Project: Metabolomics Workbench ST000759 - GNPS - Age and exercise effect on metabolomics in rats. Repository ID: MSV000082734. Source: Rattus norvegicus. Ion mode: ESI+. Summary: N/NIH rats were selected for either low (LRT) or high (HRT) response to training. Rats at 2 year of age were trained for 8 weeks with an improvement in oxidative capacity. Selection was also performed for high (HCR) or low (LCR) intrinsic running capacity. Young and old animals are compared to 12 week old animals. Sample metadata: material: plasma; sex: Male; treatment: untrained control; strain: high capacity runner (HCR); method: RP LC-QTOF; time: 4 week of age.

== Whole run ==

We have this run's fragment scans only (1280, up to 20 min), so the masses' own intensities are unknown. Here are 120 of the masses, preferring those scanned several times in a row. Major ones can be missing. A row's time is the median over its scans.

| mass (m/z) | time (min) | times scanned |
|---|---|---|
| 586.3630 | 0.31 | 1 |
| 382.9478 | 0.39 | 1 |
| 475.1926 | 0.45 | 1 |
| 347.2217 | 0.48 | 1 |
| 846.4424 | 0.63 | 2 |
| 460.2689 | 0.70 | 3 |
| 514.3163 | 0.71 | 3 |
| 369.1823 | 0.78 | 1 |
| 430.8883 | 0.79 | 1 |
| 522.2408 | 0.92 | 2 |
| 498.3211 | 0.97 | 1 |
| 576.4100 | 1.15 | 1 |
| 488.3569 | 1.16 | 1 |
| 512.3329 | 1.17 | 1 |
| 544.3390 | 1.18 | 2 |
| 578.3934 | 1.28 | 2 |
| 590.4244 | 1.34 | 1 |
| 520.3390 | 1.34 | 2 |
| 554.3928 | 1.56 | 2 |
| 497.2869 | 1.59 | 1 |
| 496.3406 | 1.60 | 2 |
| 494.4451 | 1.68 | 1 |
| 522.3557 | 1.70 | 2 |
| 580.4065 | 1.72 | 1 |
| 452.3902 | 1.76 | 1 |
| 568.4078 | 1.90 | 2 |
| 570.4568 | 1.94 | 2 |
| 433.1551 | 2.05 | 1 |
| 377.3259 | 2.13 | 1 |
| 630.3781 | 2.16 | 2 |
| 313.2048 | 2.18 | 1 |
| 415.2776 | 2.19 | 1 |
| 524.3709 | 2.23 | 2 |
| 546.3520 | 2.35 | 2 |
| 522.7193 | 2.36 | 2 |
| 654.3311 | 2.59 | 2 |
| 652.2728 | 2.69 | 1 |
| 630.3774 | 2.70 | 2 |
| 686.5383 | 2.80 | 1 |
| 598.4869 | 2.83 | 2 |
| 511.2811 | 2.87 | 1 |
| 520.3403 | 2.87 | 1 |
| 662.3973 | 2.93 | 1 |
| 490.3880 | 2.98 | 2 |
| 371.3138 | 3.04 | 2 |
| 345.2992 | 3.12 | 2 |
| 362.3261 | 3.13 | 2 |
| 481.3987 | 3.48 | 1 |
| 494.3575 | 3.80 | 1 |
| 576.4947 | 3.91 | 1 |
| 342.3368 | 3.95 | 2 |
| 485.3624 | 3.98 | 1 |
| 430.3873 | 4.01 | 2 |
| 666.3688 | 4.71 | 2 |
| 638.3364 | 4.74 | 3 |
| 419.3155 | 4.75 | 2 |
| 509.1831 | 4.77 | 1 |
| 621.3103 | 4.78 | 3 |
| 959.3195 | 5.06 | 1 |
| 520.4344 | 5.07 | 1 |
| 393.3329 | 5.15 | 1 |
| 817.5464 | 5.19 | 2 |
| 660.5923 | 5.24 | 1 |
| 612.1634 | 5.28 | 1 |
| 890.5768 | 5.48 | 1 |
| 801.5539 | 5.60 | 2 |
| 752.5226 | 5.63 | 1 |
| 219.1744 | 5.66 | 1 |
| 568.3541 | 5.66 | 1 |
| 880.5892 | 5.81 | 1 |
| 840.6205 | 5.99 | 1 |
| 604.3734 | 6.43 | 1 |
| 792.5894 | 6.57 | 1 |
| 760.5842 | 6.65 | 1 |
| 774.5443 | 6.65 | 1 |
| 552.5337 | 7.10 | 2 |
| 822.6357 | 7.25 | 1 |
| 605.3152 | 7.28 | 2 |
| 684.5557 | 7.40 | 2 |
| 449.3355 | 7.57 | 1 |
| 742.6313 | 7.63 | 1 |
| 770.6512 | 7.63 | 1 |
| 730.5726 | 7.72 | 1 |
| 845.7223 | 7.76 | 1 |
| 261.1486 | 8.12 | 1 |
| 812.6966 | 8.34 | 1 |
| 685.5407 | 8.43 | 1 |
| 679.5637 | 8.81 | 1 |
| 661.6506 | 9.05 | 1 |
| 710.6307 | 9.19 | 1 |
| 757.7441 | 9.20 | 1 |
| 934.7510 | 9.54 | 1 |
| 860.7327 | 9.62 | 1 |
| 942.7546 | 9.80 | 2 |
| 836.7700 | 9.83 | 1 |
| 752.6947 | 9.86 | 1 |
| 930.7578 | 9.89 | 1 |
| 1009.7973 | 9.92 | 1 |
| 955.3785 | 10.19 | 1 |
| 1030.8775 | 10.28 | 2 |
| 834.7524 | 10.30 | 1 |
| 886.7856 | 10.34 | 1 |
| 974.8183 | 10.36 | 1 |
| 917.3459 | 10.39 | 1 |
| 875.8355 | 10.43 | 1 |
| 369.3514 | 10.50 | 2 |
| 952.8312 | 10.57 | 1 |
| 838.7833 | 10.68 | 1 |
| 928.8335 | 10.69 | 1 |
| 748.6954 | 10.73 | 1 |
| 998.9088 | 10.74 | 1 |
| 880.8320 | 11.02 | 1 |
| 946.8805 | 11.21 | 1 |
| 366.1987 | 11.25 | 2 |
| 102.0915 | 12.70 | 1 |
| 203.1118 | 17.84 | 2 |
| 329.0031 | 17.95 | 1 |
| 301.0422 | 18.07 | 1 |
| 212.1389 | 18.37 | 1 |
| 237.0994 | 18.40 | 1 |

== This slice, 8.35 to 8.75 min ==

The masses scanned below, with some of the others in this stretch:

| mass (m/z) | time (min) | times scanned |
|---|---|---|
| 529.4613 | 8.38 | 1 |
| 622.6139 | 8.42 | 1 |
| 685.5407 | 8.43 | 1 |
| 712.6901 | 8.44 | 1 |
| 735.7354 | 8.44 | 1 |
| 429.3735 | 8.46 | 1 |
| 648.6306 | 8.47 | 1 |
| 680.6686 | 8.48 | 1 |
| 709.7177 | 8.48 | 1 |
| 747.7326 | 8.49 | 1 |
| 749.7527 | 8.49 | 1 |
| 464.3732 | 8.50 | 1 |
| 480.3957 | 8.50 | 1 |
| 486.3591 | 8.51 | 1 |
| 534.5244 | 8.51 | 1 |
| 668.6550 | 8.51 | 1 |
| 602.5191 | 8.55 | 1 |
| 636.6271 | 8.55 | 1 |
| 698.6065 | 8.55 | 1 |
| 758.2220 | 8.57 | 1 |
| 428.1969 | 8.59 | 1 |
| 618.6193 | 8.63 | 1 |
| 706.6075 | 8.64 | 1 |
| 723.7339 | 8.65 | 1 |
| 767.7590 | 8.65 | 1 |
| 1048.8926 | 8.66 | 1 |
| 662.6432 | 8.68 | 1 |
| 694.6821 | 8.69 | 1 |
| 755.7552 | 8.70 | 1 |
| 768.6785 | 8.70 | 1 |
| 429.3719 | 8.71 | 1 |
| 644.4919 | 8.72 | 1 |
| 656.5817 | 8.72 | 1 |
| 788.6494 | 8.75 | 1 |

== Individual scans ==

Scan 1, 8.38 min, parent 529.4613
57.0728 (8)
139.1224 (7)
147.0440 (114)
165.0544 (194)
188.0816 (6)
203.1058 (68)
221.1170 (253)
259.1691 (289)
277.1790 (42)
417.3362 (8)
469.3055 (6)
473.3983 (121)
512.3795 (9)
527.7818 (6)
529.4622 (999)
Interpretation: Losses from the precursor: C4H8 to 473.3983. Tentatively CCCCCCCCCCCCCCCCCCOC(=O)C=Cc1cc(C(C)(C)C)c(O)c(C(C)(C)C)c1 or a related isomer (C35H60O3, [M+H]+). Confidence 0.67.

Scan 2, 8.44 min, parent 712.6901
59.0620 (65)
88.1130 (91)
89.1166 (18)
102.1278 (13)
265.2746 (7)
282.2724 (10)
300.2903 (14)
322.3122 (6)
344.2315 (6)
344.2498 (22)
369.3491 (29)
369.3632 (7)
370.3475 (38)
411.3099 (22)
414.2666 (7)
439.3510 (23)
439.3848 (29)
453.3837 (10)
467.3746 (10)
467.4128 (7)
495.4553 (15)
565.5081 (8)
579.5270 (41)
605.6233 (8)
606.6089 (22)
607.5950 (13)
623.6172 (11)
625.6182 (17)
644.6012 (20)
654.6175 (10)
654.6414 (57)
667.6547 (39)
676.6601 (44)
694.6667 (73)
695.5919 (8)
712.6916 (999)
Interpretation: By mass alone: 102.1278 C6H16N+, 88.1130 C5H14N+. Formula: undetermined. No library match.

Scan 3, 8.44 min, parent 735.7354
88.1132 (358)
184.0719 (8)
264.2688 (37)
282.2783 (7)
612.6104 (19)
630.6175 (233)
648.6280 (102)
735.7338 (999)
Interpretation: By mass alone: 88.1132 C5H14N+. Candidate ion formulas, none certain: C47H95N2O3+ 0.14. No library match.

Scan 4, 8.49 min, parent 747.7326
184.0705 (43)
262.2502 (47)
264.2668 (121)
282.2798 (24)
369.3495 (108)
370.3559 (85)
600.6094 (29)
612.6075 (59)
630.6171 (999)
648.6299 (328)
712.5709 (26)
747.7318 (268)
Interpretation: Tentatively the lipid Cer 48:3;O2 (C48H91NO3, [M+NH4]+). Confidence 0.63.

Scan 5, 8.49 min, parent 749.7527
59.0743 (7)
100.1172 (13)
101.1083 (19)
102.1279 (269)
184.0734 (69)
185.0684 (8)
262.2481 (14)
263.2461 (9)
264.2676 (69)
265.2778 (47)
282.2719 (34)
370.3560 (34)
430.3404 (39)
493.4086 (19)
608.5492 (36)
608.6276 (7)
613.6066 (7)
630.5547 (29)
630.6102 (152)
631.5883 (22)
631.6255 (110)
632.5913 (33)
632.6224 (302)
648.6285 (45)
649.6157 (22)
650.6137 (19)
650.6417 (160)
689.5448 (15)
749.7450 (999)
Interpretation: By mass alone: 102.1279 C6H16N+, 101.1083 C5H13N2+. Formula: undetermined. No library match.

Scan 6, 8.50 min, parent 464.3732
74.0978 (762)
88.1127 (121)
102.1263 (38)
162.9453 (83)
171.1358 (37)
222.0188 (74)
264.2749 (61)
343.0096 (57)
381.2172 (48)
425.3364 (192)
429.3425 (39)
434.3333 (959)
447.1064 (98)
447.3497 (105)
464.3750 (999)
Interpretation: Best ion formula, uncertain: C28H50NO4+. A better scan would help confirm this.

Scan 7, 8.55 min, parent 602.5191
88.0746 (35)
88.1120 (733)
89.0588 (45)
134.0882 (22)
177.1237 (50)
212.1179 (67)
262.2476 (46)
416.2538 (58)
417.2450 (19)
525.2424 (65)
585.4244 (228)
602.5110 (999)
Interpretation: By mass alone: 89.0588 C4H9O2+, 88.1120 C5H14N+. Formula: undetermined. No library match.

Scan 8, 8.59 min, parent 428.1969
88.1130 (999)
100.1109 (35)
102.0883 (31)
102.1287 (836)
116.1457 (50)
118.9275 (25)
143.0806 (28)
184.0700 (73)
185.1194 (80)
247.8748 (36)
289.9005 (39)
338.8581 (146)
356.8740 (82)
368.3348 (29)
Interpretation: By mass alone: 102.1287 C6H16N+, 88.1130 C5H14N+. Candidate ion formulas, none certain: C26H26N3O3+ 0.21. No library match.

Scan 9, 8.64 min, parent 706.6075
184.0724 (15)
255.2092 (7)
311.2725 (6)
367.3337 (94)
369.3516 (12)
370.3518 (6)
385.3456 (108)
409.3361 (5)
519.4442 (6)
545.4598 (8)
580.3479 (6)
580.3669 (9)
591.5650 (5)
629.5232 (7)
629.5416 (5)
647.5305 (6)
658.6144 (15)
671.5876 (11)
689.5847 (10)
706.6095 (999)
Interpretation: Best ion formula, uncertain: C47H80NO3+. A better scan would help confirm this. Confidence 0.61.

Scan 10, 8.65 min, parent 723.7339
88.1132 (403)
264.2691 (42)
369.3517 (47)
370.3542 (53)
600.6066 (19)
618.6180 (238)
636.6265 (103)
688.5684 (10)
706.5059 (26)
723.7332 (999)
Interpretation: By mass alone: 88.1132 C5H14N+. Candidate ion formulas, none certain: C46H95N2O3+ 0.46. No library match.

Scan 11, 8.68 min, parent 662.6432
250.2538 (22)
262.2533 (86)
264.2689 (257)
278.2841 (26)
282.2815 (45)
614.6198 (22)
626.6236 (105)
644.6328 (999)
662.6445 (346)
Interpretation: Losses from the precursor: H2O to 644.6328, 2 H2O to 626.6236. Fragments: 644.6328 C43H82NO2+, 264.2689 C18H34N+. Tentatively the lipid Cer 43:2;O2 (C43H83NO3, [M+H]+). Confidence 0.57.

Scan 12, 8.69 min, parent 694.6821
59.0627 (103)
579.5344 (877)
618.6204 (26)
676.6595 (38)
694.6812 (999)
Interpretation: Likely inorganic or metal-containing ion. Confidence 0.80.

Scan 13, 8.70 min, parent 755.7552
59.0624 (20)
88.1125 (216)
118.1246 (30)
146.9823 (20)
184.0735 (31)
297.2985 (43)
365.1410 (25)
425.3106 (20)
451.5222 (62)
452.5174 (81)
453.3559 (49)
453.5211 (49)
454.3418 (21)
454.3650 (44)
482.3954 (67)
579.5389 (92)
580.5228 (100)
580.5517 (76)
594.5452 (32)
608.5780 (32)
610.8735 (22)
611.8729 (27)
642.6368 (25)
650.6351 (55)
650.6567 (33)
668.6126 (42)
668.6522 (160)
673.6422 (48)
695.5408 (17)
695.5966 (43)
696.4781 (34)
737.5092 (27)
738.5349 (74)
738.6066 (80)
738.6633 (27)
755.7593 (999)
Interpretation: By mass alone: 88.1125 C5H14N+. Formula: undetermined. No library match.

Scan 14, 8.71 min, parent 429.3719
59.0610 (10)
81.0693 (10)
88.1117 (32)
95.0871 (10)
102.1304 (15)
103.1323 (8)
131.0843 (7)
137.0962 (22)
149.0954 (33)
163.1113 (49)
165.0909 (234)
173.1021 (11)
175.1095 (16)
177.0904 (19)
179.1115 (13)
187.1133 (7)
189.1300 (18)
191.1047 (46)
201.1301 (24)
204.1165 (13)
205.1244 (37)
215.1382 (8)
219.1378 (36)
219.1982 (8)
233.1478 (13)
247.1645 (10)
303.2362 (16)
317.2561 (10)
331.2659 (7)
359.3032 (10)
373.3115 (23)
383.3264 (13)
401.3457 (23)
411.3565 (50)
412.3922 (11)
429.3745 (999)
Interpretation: Composition C29H49O2+; not identified further. Confidence 0.97. Class: Prenol lipids. A better scan would help confirm this.
Chance of each structure for C29H48O2 [M+H]+:
- Cc1c(C)c2c(c(C)c1O)C=CC(C)(CCCC(C)CCCC(C)CCCC(C)C)O2: 0.24
- C=C(C)C(CCC(C)CCCC(C)C)CCC1(C)CCc2c(C)c(O)c(C)c(C)c2O1: 0.04
- not listed: 0.72

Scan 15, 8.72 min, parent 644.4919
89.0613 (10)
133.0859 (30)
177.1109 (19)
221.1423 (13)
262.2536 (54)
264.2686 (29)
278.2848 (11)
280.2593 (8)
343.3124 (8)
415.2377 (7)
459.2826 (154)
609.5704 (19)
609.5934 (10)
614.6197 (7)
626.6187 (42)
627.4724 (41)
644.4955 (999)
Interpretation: Fragment formulas: 627.4724 C32H67O11+, 459.2826 C20H43O11+, 262.2536 C18H32N+, 133.0859 C6H13O3+. Best ion formula, uncertain: C32H70NO11+. Confidence 0.73.

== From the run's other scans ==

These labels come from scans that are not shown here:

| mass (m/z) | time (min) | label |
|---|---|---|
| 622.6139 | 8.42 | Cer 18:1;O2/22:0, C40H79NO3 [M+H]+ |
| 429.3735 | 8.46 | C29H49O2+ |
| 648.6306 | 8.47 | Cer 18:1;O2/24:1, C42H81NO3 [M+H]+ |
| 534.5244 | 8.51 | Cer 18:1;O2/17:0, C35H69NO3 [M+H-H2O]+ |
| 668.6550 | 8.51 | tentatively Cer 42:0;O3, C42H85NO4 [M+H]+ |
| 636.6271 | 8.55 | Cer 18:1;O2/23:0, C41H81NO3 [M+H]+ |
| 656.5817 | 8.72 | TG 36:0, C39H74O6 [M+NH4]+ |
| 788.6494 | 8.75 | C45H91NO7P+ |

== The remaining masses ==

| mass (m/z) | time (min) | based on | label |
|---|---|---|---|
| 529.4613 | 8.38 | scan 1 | tentatively CCCCCCCCCCCCCCCCCCOC(=O)C=Cc1cc(C(C)(C)C)c(O)c(C(C)(C)C)c1 or an isomer, C35H60O3 [M+H]+, usually a lab contaminant |
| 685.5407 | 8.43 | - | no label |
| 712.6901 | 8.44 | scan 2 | no label |
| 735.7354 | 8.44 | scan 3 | no label |
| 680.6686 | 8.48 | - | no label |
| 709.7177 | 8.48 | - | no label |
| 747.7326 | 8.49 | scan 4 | tentatively Cer 48:3;O2, C48H91NO3 [M+NH4]+ |
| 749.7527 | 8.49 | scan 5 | no label |
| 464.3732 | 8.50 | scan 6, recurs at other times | tentatively C28H50NO4+ (perhaps background, or a peak's tail) |
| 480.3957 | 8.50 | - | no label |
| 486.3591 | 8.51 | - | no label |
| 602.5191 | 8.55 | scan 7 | no label |
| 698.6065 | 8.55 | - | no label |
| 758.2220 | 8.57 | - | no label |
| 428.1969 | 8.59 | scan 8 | no label |
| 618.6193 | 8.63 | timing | probably [M+H-H2O]+ of the molecule that gives 636.6271 (Cer 18:1;O2/23:0) |
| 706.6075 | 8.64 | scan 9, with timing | tentatively C47H80NO3+, though it may just be [M+2Na-H]+ of the molecule that gives 662.6432 (tentatively Cer 43:2;O2) |
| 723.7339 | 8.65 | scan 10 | no label |
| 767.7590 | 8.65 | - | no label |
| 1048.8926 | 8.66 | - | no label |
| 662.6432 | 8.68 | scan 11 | tentatively Cer 43:2;O2, C43H83NO3 [M+H]+ |
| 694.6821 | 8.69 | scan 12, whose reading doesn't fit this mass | no label |
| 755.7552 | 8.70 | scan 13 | no label |
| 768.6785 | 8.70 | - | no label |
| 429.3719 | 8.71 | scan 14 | probably C29H49O2+ |
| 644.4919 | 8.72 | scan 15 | tentatively C32H70NO11+ |

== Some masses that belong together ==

- At 8.55 min, 2 masses probably come from one molecule, Cer 18:1;O2/23:0 (C41H81NO3): 636.6271 [M+H]+ and 618.6193 [M+H-H2O]+.